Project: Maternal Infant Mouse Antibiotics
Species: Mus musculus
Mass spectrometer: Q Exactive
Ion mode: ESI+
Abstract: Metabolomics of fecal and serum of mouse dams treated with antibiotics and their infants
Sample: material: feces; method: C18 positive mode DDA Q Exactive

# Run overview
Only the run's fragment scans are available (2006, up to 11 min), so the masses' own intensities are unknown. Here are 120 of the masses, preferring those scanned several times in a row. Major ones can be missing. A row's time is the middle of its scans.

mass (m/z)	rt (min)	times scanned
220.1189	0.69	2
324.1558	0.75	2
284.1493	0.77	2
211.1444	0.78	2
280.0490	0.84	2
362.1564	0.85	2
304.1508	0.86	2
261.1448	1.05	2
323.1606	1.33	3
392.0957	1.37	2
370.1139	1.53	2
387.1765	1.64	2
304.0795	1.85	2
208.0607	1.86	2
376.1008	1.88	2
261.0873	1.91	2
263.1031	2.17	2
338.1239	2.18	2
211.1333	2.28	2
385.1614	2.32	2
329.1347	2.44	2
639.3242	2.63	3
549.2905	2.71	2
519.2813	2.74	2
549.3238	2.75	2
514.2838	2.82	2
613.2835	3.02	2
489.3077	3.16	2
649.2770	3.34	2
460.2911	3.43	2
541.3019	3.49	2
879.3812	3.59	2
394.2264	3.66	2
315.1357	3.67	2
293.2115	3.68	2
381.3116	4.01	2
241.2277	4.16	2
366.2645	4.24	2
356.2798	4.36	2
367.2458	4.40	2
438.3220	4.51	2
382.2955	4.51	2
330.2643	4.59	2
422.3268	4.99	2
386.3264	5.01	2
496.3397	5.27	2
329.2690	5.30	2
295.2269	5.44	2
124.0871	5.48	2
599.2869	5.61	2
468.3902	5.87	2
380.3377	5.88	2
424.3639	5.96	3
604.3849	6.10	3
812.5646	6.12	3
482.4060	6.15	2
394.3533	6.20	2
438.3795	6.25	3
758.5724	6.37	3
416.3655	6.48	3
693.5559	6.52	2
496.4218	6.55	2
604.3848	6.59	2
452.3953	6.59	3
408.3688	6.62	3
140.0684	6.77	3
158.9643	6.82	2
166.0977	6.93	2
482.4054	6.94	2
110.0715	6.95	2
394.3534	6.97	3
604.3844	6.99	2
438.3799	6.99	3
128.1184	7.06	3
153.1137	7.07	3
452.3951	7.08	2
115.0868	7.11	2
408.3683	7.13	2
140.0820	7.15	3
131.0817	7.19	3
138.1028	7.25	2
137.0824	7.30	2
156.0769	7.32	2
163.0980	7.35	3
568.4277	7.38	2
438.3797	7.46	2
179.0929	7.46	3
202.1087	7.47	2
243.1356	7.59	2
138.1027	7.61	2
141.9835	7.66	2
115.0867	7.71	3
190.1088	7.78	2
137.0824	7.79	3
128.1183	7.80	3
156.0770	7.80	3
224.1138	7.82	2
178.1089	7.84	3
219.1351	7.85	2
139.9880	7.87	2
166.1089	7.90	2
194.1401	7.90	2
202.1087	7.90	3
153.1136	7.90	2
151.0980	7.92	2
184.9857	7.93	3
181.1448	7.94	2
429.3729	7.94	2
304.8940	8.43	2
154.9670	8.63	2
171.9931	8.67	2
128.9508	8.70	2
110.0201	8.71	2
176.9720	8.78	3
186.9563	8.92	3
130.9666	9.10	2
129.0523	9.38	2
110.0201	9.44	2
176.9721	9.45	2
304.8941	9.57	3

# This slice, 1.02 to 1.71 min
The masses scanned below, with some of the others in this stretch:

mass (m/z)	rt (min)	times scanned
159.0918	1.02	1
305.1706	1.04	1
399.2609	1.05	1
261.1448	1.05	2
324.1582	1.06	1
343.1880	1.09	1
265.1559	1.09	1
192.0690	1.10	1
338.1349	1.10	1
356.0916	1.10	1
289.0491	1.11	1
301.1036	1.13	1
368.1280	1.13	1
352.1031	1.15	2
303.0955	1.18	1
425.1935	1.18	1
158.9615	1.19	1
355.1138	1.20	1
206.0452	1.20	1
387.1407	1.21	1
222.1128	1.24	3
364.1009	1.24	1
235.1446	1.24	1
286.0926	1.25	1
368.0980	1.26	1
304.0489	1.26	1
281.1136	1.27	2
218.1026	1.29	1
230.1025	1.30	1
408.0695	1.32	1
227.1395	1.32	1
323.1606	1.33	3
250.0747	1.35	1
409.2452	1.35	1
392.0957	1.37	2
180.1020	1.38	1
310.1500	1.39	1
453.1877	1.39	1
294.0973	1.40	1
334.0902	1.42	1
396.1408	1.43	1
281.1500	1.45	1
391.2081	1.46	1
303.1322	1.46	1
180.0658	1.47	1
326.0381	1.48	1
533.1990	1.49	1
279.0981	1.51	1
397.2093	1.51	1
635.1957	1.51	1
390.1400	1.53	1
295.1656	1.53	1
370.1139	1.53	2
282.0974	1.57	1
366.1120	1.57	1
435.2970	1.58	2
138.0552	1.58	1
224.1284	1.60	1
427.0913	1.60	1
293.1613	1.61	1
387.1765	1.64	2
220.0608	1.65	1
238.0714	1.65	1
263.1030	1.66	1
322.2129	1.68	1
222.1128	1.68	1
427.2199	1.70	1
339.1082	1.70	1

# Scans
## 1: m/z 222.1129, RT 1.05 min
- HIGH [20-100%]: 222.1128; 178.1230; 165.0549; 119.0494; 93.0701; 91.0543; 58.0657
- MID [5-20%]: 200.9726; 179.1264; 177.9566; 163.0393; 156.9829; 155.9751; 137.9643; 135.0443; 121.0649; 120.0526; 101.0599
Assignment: Ion formula C12H16NO3+; adduct and structure open.
Peaks: 58.0657 = C3H8N+; 91.0543 = C7H7+; 93.0701 = C7H9+; 101.0599 = C5H9O2+; 119.0494 = C8H7O+; 121.0649 = C8H9O+; 135.0443 = C8H7O2+ (C4H9NO lost); 163.0393 = C9H7O3+ (C3H9N lost); 165.0549 = C9H9O3+ (C3H7N lost); 178.1230 = C11H16NO+ (CO2 lost); 222.1128 = C12H16NO3+ (precursor)

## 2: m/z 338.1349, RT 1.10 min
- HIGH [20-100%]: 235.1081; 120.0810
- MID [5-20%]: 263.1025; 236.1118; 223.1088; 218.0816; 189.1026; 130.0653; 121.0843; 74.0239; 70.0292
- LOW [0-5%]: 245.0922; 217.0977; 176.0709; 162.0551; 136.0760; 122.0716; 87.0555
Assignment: C15H20N3O6+; most likely C15H19N3O6 as [M+H]+. No structure assigned.
Possible structures for C15H19N3O6 [M+H]+ (probability): 0.47 Asp-Phe-Gly, NC(CC(=O)O)C(=O)NC(Cc1ccccc1)C(=O)NCC(=O)O; 0.03 NC(CC(=O)NC(Cc1ccccc1)C(=O)NCC(=O)O)C(=O)O (in silico); 0.50 something else
Peaks: 70.0292 = C3H4NO+; 74.0239 = C2H4NO2+; 120.0810 = C8H10N+; 130.0653 = C9H8N+; 162.0551 = C9H8NO2+; 189.1026 = C11H13N2O+; 217.0977 = C12H13N2O2+; 218.0816 = C12H12NO3+; 223.1088 = C11H15N2O3+; 235.1081 = C12H15N2O3+; 263.1025 = C13H15N2O4+ (C2H5NO2 lost)

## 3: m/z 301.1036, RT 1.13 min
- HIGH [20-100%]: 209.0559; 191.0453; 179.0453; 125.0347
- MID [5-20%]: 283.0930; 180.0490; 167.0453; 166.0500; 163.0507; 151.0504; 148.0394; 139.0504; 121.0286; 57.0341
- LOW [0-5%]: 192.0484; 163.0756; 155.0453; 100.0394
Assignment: C12H17N2O7+; most likely C12H16N2O7 as [M+H]+. No structure assigned.
Peaks: 57.0341 = C3H5O+; 100.0394 = C4H6NO2+; 121.0286 = C7H5O2+; 125.0347 = C5H5N2O2+; 139.0504 = C6H7N2O2+; 148.0394 = C8H6NO2+; 151.0504 = C7H7N2O2+; 155.0453 = C6H7N2O3+; 163.0507 = C8H7N2O2+; 163.0756 = C10H11O2+; 166.0500 = C8H8NO3+; 167.0453 = C7H7N2O3+; 179.0453 = C8H7N2O3+; 191.0453 = C9H7N2O3+; 209.0559 = C9H9N2O4+ (C3H8O3 lost); 283.0930 = C12H15N2O6+ (H2O lost)

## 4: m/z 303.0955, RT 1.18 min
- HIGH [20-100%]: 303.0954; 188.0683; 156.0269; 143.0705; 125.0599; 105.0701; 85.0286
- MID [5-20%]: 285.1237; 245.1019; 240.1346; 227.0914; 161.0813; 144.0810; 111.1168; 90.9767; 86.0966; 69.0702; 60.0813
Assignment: [M+Na]+ of C13H16N2O5; a weak lead is Asp-Phe, NC(CC(=O)O)C(=O)NC(Cc1ccccc1)C(=O)O or something close to it.
Possible structures for C13H16N2O5 [M+Na]+ (probability): 0.27 Asp-Phe, NC(CC(=O)O)C(=O)NC(Cc1ccccc1)C(=O)O; 0.11 H-phe-asp-oh, NC(Cc1ccccc1)C(=O)NC(CC(=O)O)C(=O)O; 0.62 something else
Peaks: 60.0813 = C3H10N+; 69.0702 = C5H9+; 85.0286 = C4H5O2+; 86.0966 = C5H12N+; 105.0701 = C8H9+; 125.0599 = C7H9O2+; 143.0705 = C7H11O3+; 144.0810 = C10H10N+; 156.0269 = C4H7NNaO4+; 161.0813 = C7H13O4+; 188.0683 = C9H11NNaO2+; 227.0914 = C11H15O5+ (C2HN2Na lost); 245.1019 = C12H16NNaO3+•; 303.0954 = C13H16N2NaO5+ (precursor)

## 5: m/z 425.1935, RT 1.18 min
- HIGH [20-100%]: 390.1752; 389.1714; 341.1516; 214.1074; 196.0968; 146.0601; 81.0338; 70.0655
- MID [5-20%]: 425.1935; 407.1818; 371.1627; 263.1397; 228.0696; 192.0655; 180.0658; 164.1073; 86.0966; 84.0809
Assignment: C20H29N2O8+; most likely C20H28N2O8 as [M+H]+. No structure assigned. Likely class: Carboxylic acids and derivatives.
Possible structures for C20H28N2O8 [M+H]+ (probability): 0.10 O=C(O)C(Cc1ccccc1)NC(=O)C1CCCN1CC(=O)C(O)C(O)C(O)CO (in silico); 0.09 O=C(O)C(Cc1ccccc1)NC(=O)C1CCCN1CC1(O)OC(CO)C(O)C1O (in silico); 0.81 something else
Peaks: 70.0655 = C4H8N+; 81.0338 = C5H5O+; 84.0809 = C5H10N+; 86.0966 = C5H12N+; 146.0601 = C9H8NO+; 164.1073 = C10H14NO+; 180.0658 = C9H10NO3+; 192.0655 = C10H10NO3+; 196.0968 = C10H14NO3+; 214.1074 = C10H16NO4+; 263.1397 = C14H19N2O3+; 389.1714 = C20H25N2O6+ (2 H2O lost); 407.1818 = C20H27N2O7+ (H2O lost); 425.1935 = C20H29N2O8+ (precursor)

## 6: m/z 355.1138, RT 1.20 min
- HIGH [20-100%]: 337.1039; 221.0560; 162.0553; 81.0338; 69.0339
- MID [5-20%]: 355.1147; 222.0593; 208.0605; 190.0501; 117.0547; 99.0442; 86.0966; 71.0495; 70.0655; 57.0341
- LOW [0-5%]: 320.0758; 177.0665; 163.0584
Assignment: Formula C15H18N2O8 ([M+H]+), rings plus double bonds: 8. No structure assigned.
Peaks: 57.0341 = C3H5O+; 69.0339 = C4H5O+; 70.0655 = C4H8N+; 71.0495 = C4H7O+; 81.0338 = C5H5O+; 86.0966 = C5H12N+; 99.0442 = C5H7O2+; 117.0547 = C5H9O3+; 162.0553 = C9H8NO2+; 177.0665 = C9H9N2O2+; 190.0501 = C10H8NO3+; 208.0605 = C10H10NO4+; 221.0560 = C10H9N2O4+; 337.1039 = C15H17N2O7+ (H2O lost); 355.1147 = C15H19N2O8+ (precursor)

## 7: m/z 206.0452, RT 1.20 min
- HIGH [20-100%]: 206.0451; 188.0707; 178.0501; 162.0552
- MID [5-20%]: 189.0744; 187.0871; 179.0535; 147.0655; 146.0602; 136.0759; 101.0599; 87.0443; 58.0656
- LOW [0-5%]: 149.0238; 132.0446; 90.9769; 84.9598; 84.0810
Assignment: C10H8NO4+; most likely C10H7NO4 as [M+H]+. No structure assigned. Likely class: Quinolines and derivatives.
Possible structures for C10H7NO4 [M+H]+ (probability): 0.21 xanthurenic acid, O=C(O)c1cc(O)c2cccc(O)c2n1; 0.04 6-hydroxykynurenic acid, O=C(O)c1cc(=O)c2cc(O)ccc2[nH]1; 0.75 something else
Peaks: 132.0446 = C8H6NO+ (C2H2O3 lost); 149.0238 = C8H5O3+ (C2H3NO lost); 162.0552 = C9H8NO2+ (CO2 lost); 178.0501 = C9H8NO3+ (CO lost); 206.0451 = C10H8NO4+ (precursor)

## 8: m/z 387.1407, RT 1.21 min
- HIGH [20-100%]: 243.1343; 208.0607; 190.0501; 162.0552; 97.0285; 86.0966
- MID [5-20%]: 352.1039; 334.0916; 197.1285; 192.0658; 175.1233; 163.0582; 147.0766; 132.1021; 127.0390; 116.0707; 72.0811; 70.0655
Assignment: C16H23N2O9+; most likely C16H19NO9 as [M+NH4]+. No structure assigned.
Peaks: 70.0655 = C4H8N+; 72.0811 = C4H10N+; 86.0966 = C5H12N+; 97.0285 = C5H5O2+; 116.0707 = C5H10NO2+; 127.0390 = C6H7O3+; 132.1021 = C6H14NO2+; 147.0766 = C5H11N2O3+; 162.0552 = C9H8NO2+; 175.1233 = C11H15N2+; 190.0501 = C10H8NO3+; 192.0658 = C10H10NO3+; 197.1285 = C10H17N2O2+; 208.0607 = C10H10NO4+; 243.1343 = C11H19N2O4+; 352.1039 = C16H18NO8+ (H2O + NH3 lost)

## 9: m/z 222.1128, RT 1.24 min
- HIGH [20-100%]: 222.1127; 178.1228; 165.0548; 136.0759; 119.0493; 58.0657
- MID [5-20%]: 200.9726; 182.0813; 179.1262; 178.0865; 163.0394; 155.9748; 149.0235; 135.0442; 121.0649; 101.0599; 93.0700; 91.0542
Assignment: Ion formula C12H16NO3+; adduct and structure open.
Possible structures for C12H16NO3 [M]+ (probability): 0.13 C[N+](C)(C)CC(=O)c1ccc(C(=O)O)cc1 (in silico); 0.87 something else
Peaks: 58.0657 = C3H8N+; 91.0542 = C7H7+; 93.0700 = C7H9+; 101.0599 = C5H9O2+; 119.0493 = C8H7O+; 121.0649 = C8H9O+; 135.0442 = C8H7O2+ (C4H9NO lost); 136.0759 = C8H10NO+ (C4H6O2 lost); 149.0235 = C8H5O3+ (C4H11N lost); 163.0394 = C9H7O3+ (C3H9N lost); 165.0548 = C9H9O3+ (C3H7N lost); 178.0865 = C10H12NO2+ (C2H4O lost); 178.1228 = C11H16NO+ (CO2 lost); 182.0813 = C9H12NO3+ (C3H4 lost); 222.1127 = C12H16NO3+ (precursor)

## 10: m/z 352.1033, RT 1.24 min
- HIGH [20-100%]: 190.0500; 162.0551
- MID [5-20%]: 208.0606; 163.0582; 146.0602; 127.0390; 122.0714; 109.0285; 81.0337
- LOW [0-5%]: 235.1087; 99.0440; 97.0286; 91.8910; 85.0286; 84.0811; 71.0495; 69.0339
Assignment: Comes out with scan 8, and the two masses fit one molecule, C16H19NO9, as [M+NH4]+ there and [M+H-H2O]+ here. So this ion is probably C16H18NO8+.
Peaks: 81.0337 = C5H5O+; 109.0285 = C6H5O2+; 127.0390 = C6H7O3+; 146.0602 = C9H8NO+; 162.0551 = C9H8NO2+; 190.0500 = C10H8NO3+; 208.0606 = C10H10NO4+

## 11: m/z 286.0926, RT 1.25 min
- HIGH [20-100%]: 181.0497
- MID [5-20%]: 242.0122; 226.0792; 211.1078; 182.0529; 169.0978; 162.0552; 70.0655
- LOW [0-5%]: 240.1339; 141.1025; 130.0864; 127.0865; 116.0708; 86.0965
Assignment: Ion formula C12H16NO7+; adduct and structure open.
Peaks: 70.0655 = C4H8N+; 162.0552 = C9H8NO2+; 181.0497 = C9H9O4+

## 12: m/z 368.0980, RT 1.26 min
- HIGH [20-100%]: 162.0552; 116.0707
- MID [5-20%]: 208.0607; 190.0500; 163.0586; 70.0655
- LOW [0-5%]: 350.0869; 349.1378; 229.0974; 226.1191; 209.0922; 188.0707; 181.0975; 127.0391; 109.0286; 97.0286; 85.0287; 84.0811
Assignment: C16H18NO9+; most likely C16H17NO9 as [M+H]+. No structure assigned.
Peaks: 70.0655 = C4H8N+; 116.0707 = C5H10NO2+; 162.0552 = C9H8NO2+; 190.0500 = C10H8NO3+; 208.0607 = C10H10NO4+

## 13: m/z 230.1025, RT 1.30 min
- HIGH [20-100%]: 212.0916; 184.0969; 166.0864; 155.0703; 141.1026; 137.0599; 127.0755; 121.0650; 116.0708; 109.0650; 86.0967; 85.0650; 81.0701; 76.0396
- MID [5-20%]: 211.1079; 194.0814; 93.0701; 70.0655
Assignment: Tentatively the lipid FA 8:2;O2 amide of glycine (C10H15NO5, [M+H]+).
Peaks: 70.0655 = C4H8N+; 76.0396 = C2H6NO2+; 81.0701 = C6H9+; 85.0650 = C5H9O+; 86.0967 = C5H12N+; 93.0701 = C7H9+; 109.0650 = C7H9O+; 116.0708 = C5H10NO2+; 121.0650 = C8H9O+; 127.0755 = C7H11O2+; 137.0599 = C8H9O2+ (C2H7NO3 lost); 155.0703 = C8H11O3+ (C2H5NO2 lost); 166.0864 = C9H12NO2+ (CH2O2 + H2O lost); 184.0969 = C9H14NO3+ (CH2O2 lost); 194.0814 = C10H12NO3+ (2 H2O lost); 212.0916 = C10H14NO4+ (H2O lost)

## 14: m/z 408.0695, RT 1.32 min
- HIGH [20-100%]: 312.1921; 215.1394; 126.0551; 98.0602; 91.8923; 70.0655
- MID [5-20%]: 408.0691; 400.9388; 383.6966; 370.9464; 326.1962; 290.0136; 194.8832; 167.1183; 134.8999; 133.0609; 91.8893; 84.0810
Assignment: Fragments with one fitting formula: 167.1183 C9H15N2O+, 126.0551 C6H8NO2+, 98.0602 C5H8NO+, 84.0810 C5H10N+, 70.0655 C4H8N+.

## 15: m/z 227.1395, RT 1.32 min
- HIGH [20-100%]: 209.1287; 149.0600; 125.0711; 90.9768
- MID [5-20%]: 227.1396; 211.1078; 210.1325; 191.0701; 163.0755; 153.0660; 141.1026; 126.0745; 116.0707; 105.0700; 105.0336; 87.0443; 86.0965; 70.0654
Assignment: C11H19N2O3+; most likely C11H18N2O3 as [M+H]+. No structure assigned. Likely class: Carboxylic acids and derivatives.
Possible structures for C11H18N2O3 [M+H]+ (probability): 0.08 Cyclo-(L-Pro-4-OH-Leu), CC(C)(O)CC1NC(=O)C2CCCN2C1=O; 0.07 cyclo(2-Hydroxy-Pro-Leu), CC(C)CC1NC(=O)C2(O)CCCN2C1=O; 0.85 something else
Peaks: 70.0654 = C4H8N+; 86.0965 = C5H12N+; 87.0443 = C4H7O2+; 105.0336 = C7H5O+; 105.0700 = C8H9+; 116.0707 = C5H10NO2+; 125.0711 = C6H9N2O+; 141.1026 = C7H13N2O+ (C4H6O2 lost); 149.0600 = C9H9O2+; 153.0660 = C7H9N2O2+ (C4H10O lost); 163.0755 = C10H11O2+; 209.1287 = C11H17N2O2+ (H2O lost); 211.1078 = C10H15N2O3+ (CH4 lost); 227.1396 = C11H19N2O3+ (precursor)

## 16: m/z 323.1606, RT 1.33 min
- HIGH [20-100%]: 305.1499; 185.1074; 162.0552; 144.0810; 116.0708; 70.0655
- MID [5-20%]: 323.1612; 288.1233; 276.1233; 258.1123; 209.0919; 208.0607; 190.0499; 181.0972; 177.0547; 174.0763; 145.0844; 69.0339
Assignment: C16H23N2O5+; most likely C16H22N2O5 as [M+H]+. No structure assigned.
Peaks: 69.0339 = C4H5O+; 70.0655 = C4H8N+; 116.0708 = C5H10NO2+; 144.0810 = C10H10N+; 162.0552 = C9H8NO2+; 174.0763 = C7H12NO4+; 177.0547 = C10H9O3+; 181.0972 = C9H13N2O2+; 185.1074 = C12H13N2+; 190.0499 = C10H8NO3+; 208.0607 = C10H10NO4+; 209.0919 = C10H13N2O3+; 258.1123 = C15H16NO3+; 276.1233 = C15H18NO4+ (CH5NO lost); 288.1233 = C16H18NO4+ (H2O + NH3 lost); 305.1499 = C16H21N2O4+ (H2O lost); 323.1612 = C16H23N2O5+ (precursor)

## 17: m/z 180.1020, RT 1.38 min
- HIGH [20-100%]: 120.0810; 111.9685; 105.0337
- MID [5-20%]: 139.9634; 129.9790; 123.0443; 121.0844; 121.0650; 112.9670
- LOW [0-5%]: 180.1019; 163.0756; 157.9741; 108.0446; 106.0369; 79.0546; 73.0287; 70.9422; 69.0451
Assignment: Methyl l-phenylalaninate, COC(=O)C(N)Cc1ccccc1; C10H13NO2, [M+H]+. No standard was run. Likely class: Carboxylic acids and derivatives.
Possible structures for C10H13NO2 [M+H]+ (probability): 0.95 Methyl l-phenylalaninate, COC(=O)C(N)Cc1ccccc1; 0.05 something else
Peaks: 105.0337 = C7H5O+ (C3H9NO lost); 120.0810 = C8H10N+ phenylalanine immonium; 121.0650 = C8H9O+ (C2H5NO lost); 123.0443 = C7H7O2+ (C3H7N lost); 180.1019 = C10H14NO2+ (precursor)

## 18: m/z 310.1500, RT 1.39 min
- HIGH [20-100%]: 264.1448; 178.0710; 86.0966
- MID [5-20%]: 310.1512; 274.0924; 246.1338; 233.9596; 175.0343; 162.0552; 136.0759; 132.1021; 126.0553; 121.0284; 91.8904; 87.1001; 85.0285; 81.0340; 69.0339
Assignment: C12H24NO8+; most likely C12H23NO8 as [M+H]+. No structure assigned.
Possible structures for C12H23NO8 [M+H]+ (probability): 0.22 CC(C)CC(NC(=O)C(O)C(O)C(O)C(O)CO)C(=O)O; 0.78 something else
Peaks: 69.0339 = C4H5O+; 81.0340 = C5H5O+; 85.0285 = C4H5O2+; 86.0966 = C5H12N+; 121.0284 = C7H5O2+; 126.0553 = C6H8NO2+; 132.1021 = C6H14NO2+; 136.0759 = C8H10NO+; 162.0552 = C9H8NO2+; 178.0710 = C6H12NO5+; 246.1338 = C11H20NO5+ (CH2O2 + H2O lost); 264.1448 = C11H22NO6+ (CH2O2 lost); 310.1512 = C12H24NO8+ (precursor)

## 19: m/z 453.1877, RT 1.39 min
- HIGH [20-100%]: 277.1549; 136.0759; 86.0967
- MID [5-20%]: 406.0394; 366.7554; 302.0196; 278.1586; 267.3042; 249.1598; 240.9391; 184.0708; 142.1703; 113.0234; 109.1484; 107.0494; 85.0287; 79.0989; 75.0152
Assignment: C21H29N2O9+; most likely C21H28N2O9 as [M+H]+. No structure assigned. Likely class: Organooxygen compounds.
Possible structures for C21H28N2O9 [M+H]+ (probability): 0.16 CC(C)CC1NC(=O)C(Cc2ccc(OC3OC(C(=O)O)C(O)C(O)C3O)cc2)NC1=O (in silico); 0.05 CCC(C)C1NC(=O)C(Cc2ccc(OC3OC(C(=O)O)C(O)C(O)C3O)cc2)NC1=O (in silico); 0.79 something else
Peaks: 85.0287 = C4H5O2+; 86.0967 = C5H12N+; 107.0494 = C7H7O+; 113.0234 = C5H5O3+; 136.0759 = C8H10NO+; 249.1598 = C14H21N2O2+; 277.1549 = C15H21N2O3+

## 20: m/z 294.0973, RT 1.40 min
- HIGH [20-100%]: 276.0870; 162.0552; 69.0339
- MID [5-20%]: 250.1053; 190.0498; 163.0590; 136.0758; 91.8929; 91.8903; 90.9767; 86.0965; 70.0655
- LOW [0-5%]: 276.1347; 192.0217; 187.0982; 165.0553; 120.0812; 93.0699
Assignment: C14H16NO6+; most likely C14H15NO6 as [M+H]+. No structure assigned.
Peaks: 69.0339 = C4H5O+; 70.0655 = C4H8N+; 93.0699 = C7H9+; 136.0758 = C8H10NO+; 162.0552 = C9H8NO2+; 165.0553 = C9H9O3+; 190.0498 = C10H8NO3+; 276.0870 = C14H14NO5+ (H2O lost)

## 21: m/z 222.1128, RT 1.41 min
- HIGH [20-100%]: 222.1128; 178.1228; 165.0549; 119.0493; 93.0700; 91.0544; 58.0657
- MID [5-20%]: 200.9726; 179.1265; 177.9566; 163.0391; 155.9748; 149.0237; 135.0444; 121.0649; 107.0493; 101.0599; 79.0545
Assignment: Ion formula C12H16NO3+; adduct and structure open.
Peaks: 58.0657 = C3H8N+; 79.0545 = C6H7+; 91.0544 = C7H7+; 93.0700 = C7H9+; 101.0599 = C5H9O2+; 107.0493 = C7H7O+; 119.0493 = C8H7O+; 121.0649 = C8H9O+; 135.0444 = C8H7O2+ (C4H9NO lost); 149.0237 = C8H5O3+ (C4H11N lost); 163.0391 = C9H7O3+ (C3H9N lost); 165.0549 = C9H9O3+ (C3H7N lost); 178.1228 = C11H16NO+ (CO2 lost); 222.1128 = C12H16NO3+ (precursor)

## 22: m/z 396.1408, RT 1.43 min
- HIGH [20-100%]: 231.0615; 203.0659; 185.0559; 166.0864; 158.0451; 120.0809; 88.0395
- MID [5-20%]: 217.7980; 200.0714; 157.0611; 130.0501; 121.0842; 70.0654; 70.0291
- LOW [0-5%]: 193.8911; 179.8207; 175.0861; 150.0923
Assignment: C17H22N3O8+; most likely C17H21N3O8 as [M+H]+. No structure assigned.
Possible structures for C17H21N3O8 [M+H]+ (probability): 0.20 NC(CC(=O)NC(CC(=O)O)C(=O)NC(Cc1ccccc1)C(=O)O)C(=O)O; 0.16 Asp-Asp-Phe, NC(CC(=O)O)C(=O)NC(CC(=O)O)C(=O)NC(Cc1ccccc1)C(=O)O; 0.64 something else
Peaks: 70.0291 = C3H4NO+; 70.0654 = C4H8N+; 88.0395 = C3H6NO2+; 120.0809 = C8H10N+; 130.0501 = C5H8NO3+; 150.0923 = C9H12NO+; 157.0611 = C6H9N2O3+; 158.0451 = C6H8NO4+; 166.0864 = C9H12NO2+; 175.0861 = C10H11N2O+; 185.0559 = C7H9N2O4+; 200.0714 = C12H10NO2+; 203.0659 = C7H11N2O5+; 231.0615 = C8H11N2O6+

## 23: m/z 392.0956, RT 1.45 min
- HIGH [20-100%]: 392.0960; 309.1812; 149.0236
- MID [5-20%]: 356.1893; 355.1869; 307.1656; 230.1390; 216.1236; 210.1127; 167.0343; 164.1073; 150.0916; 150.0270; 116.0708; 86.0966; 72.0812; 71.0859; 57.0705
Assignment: C16H19NNaO9+; most likely C16H19NO9 as [M+Na]+. No structure assigned. Another ion of the same compound would help confirm this.
Peaks: 57.0705 = C4H9+; 71.0859 = C5H11+; 72.0812 = C4H10N+; 86.0966 = C5H12N+; 116.0708 = C5H10NO2+; 149.0236 = C8H5O3+; 150.0916 = C9H12NO+; 164.1073 = C10H14NO+; 167.0343 = C8H7O4+; 210.1127 = C11H16NO3+; 392.0960 = C16H19NNaO9+ (precursor)

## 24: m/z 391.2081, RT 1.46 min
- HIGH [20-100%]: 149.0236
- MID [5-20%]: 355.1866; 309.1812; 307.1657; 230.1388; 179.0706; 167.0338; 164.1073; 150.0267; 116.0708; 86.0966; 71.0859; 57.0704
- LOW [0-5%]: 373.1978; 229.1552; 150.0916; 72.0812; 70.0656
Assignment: Tentative composition C17H31N2O8+.
Peaks: 57.0704 = C4H9+; 70.0656 = C4H8N+; 71.0859 = C5H11+; 72.0812 = C4H10N+; 86.0966 = C5H12N+; 116.0708 = C5H10NO2+; 149.0236 = C8H5O3+; 150.0916 = C9H12NO+; 164.1073 = C10H14NO+; 167.0338 = C8H7O4+; 179.0706 = C10H11O3+; 229.1552 = C11H21N2O3+; 230.1388 = C11H20NO4+; 307.1657 = C16H23N2O4+; 309.1812 = C16H25N2O4+; 355.1866 = C17H27N2O6+ (2 H2O lost); 373.1978 = C17H29N2O7+ (H2O lost)

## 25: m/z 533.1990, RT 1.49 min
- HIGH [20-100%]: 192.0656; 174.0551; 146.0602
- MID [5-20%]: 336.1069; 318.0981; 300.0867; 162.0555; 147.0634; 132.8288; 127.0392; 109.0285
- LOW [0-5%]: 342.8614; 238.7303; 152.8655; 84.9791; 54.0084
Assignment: C22H33N2O13+; most likely C22H29NO13 as [M+NH4]+. No structure assigned.
Peaks: 109.0285 = C6H5O2+; 127.0392 = C6H7O3+; 146.0602 = C9H8NO+; 162.0555 = C9H8NO2+; 174.0551 = C10H8NO2+; 192.0656 = C10H10NO3+

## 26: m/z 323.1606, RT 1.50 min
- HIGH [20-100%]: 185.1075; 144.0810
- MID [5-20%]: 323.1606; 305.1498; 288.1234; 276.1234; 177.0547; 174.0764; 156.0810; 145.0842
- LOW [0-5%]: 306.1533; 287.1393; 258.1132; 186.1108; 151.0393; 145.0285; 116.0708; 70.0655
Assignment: C16H23N2O5+; most likely C16H22N2O5 as [M+H]+. No structure assigned.
Possible structures for C16H22N2O5 [M+H]+ (probability): 0.07 OCC1OC(O)C(NCCc2c[nH]c3ccccc23)C(O)C1O (in silico); 0.06 NCCc1cn(C2OC(CO)C(O)C(O)C2O)c2ccccc12; 0.03 OCC1OC(NCCc2c[nH]c3ccccc23)C(O)C(O)C1O (in silico); 0.84 something else
Peaks: 144.0810 = C10H10N+; 151.0393 = C8H7O3+; 156.0810 = C11H10N+; 174.0764 = C7H12NO4+; 177.0547 = C10H9O3+; 185.1075 = C12H13N2+; 258.1132 = C15H16NO3+; 276.1234 = C15H18NO4+ (CH5NO lost); 288.1234 = C16H18NO4+ (H2O + NH3 lost); 305.1498 = C16H21N2O4+ (H2O lost); 323.1606 = C16H23N2O5+ (precursor)

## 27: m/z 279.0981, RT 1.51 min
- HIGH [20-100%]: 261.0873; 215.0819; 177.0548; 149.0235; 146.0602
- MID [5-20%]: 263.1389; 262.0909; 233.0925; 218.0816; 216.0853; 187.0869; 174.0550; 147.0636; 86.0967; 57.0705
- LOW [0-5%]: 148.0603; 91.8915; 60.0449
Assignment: C13H15N2O5+; most likely C13H14N2O5 as [M+H]+. No structure assigned.
Possible structures for C13H14N2O5 [M+H]+ (probability): 0.06 O=C(Cc1c[nH]c2cc(O)ccc12)NC(CO)C(=O)O (in silico); 0.04 O=C(Cc1c[nH]c2ccc(O)cc12)NC(CO)C(=O)O (in silico); 0.90 something else
Peaks: 57.0705 = C4H9+; 60.0449 = C2H6NO+; 146.0602 = C9H8NO+; 148.0603 = C5H10NO4+; 149.0235 = C8H5O3+; 174.0550 = C10H8NO2+; 177.0548 = C10H9O3+; 187.0869 = C11H11N2O+ (C2H4O4 lost); 215.0819 = C12H11N2O2+ (CH2O2 + H2O lost); 218.0816 = C12H12NO3+ (CH3NO2 lost); 233.0925 = C12H13N2O3+ (CH2O2 lost); 261.0873 = C13H13N2O4+ (H2O lost)

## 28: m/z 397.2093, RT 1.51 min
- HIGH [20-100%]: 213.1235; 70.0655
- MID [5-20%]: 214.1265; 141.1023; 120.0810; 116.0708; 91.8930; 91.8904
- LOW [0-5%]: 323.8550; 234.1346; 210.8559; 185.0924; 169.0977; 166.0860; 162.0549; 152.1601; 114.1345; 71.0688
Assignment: C18H29N4O6+; most likely C18H28N4O6 as [M+H]+. No structure assigned. Likely class: Polypeptides.
Possible structures for C18H28N4O6 [M+H]+ (probability): 0.13 CC(=O)NC(C)C(=O)NC(C)C(=O)N1CCCC1C(=O)N1CCCC1C(=O)O (in silico); 0.87 something else
Peaks: 70.0655 = C4H8N+; 116.0708 = C5H10NO2+; 120.0810 = C8H10N+; 141.1023 = C7H13N2O+; 166.0860 = C9H12NO2+; 169.0977 = C8H13N2O2+; 185.0924 = C8H13N2O3+; 213.1235 = C10H17N2O3+; 234.1346 = C10H20NO5+

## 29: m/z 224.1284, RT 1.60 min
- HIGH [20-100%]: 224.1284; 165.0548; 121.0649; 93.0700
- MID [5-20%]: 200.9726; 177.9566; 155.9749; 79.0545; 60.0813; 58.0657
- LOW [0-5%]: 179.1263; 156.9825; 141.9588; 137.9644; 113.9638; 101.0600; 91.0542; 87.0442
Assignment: Ion formula C12H18NO3+; adduct and structure open.
Peaks: 58.0657 = C3H8N+; 60.0813 = C3H10N+; 79.0545 = C6H7+; 87.0442 = C4H7O2+; 91.0542 = C7H7+; 93.0700 = C7H9+; 101.0600 = C5H9O2+; 121.0649 = C8H9O+; 165.0548 = C9H9O3+ (C3H9N lost); 224.1284 = C12H18NO3+ (precursor)

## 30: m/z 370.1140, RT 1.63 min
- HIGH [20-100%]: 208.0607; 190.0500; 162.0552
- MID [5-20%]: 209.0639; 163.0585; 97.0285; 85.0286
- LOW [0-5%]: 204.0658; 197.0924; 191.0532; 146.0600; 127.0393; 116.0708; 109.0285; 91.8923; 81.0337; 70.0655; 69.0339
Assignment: C16H20NO9+; most likely C16H19NO9 as [M+H]+. No structure assigned.
Possible structures for C16H19NO9 [M+H]+ (probability): 0.15 7-hydroxy-2-oxindole-3-acetic acid beta-glucoside, O=C(O)CC1C(=O)Nc2c(OC3OC(CO)C(O)C(O)C3O)cccc21; 0.85 something else
Peaks: 85.0286 = C4H5O2+; 97.0285 = C5H5O2+; 127.0393 = C6H7O3+; 162.0552 = C9H8NO2+; 190.0500 = C10H8NO3+; 208.0607 = C10H10NO4+

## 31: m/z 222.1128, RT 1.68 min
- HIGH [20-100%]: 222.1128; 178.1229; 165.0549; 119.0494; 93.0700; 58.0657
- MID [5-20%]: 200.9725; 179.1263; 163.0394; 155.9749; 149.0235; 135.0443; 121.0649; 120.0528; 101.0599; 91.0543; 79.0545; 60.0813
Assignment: Ion formula C12H16NO3+; adduct and structure open.
Peaks: 58.0657 = C3H8N+; 60.0813 = C3H10N+; 79.0545 = C6H7+; 91.0543 = C7H7+; 93.0700 = C7H9+; 101.0599 = C5H9O2+; 119.0494 = C8H7O+; 121.0649 = C8H9O+; 135.0443 = C8H7O2+ (C4H9NO lost); 149.0235 = C8H5O3+ (C4H11N lost); 163.0394 = C9H7O3+ (C3H9N lost); 165.0549 = C9H9O3+ (C3H7N lost); 178.1229 = C11H16NO+ (CO2 lost); 222.1128 = C12H16NO3+ (precursor)

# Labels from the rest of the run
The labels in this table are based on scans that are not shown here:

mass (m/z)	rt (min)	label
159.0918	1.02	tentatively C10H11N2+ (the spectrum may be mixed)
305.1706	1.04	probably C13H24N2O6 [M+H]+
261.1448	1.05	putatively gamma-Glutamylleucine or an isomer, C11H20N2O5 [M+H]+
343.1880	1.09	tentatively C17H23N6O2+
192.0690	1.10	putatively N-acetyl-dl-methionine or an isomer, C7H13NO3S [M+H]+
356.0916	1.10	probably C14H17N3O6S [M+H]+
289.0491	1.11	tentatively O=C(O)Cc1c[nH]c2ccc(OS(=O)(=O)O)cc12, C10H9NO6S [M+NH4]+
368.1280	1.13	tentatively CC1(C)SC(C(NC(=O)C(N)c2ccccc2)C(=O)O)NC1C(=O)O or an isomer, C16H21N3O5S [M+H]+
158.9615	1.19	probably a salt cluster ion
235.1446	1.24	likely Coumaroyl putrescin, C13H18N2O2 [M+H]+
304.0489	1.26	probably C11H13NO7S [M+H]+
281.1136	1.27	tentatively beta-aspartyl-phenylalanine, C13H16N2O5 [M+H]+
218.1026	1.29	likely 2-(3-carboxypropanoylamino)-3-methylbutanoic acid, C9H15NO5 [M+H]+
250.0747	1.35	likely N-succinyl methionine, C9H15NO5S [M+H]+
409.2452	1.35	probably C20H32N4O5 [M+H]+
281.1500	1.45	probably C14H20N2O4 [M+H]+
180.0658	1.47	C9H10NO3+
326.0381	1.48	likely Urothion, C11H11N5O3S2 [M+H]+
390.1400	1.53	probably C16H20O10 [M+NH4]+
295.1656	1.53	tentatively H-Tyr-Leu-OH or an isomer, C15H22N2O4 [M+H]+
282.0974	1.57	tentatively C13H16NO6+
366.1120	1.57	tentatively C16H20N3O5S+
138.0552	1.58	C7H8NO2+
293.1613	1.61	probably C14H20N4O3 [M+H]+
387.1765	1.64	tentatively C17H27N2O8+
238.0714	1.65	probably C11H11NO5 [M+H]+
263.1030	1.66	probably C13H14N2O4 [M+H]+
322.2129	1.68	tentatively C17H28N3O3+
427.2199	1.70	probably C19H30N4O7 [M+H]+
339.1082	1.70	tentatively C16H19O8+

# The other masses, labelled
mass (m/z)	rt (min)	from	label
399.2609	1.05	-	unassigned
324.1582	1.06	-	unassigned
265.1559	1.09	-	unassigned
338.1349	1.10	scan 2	probably C15H19N3O6 [M+H]+
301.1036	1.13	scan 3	probably C12H16N2O7 [M+H]+
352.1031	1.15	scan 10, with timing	probably [M+H-H2O]+ of the molecule that gives 387.1407 (C16H19NO9)
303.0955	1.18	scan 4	tentatively Asp-Phe or an isomer, C13H16N2O5 [M+Na]+
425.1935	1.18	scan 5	probably C20H28N2O8 [M+H]+
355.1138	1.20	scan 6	probably C15H18N2O8 [M+H]+
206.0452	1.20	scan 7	probably C10H7NO4 [M+H]+
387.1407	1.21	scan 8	probably C16H19NO9 [M+NH4]+
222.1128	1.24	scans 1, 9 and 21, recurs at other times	C12H16NO3+ (perhaps background, or a peak's tail)
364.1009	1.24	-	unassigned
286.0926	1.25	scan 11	C12H16NO7+
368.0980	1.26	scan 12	probably C16H17NO9 [M+H]+
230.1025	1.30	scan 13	tentatively FA 8:2;O2 amide of glycine, C10H15NO5 [M+H]+
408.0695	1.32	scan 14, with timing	probably [M+K]+ of the molecule that gives 392.0957 (C16H19NO9)
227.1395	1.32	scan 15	probably C11H18N2O3 [M+H]+
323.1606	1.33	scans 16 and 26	probably C16H22N2O5 [M+H]+
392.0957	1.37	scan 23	probably C16H19NO9 [M+Na]+
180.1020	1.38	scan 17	Methyl l-phenylalaninate, C10H13NO2 [M+H]+
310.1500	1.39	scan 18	probably C12H23NO8 [M+H]+
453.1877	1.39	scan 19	probably C21H28N2O9 [M+H]+
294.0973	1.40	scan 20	probably C14H15NO6 [M+H]+
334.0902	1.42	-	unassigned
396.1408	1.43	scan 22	probably C17H21N3O8 [M+H]+
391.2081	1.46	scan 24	tentatively C17H31N2O8+
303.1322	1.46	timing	probably [M+Na]+ of the molecule that gives 281.1500 (C14H20N2O4)
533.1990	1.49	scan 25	probably C22H29NO13 [M+NH4]+
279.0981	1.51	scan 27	probably C13H14N2O5 [M+H]+
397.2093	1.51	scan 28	probably C18H28N4O6 [M+H]+
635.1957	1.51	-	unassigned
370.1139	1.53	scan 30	probably C16H19NO9 [M+H]+
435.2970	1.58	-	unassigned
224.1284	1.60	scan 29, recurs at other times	C12H18NO3+ (perhaps background, or a peak's tail)
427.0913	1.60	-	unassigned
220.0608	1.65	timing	probably [M+H-H2O]+ of the molecule that gives 238.0714 (C11H11NO5)
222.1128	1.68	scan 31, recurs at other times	C12H16NO3+ (perhaps background, or a peak's tail)

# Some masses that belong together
- At 1.21 min, 2 masses probably come from one molecule, C16H19NO9: 387.1407 [M+NH4]+ and 352.1031 [M+H-H2O]+.
- At 1.37 min, 2 masses probably come from one molecule, C16H19NO9: 392.0957 [M+Na]+ and 408.0695 [M+K]+.
- At 1.45 min, 2 masses probably come from one molecule, C14H20N2O4: 281.1500 [M+H]+ and 303.1322 [M+Na]+.
- At 1.65 min, 2 masses probably come from one molecule, C11H11NO5: 238.0714 [M+H]+ and 220.0608 [M+H-H2O]+.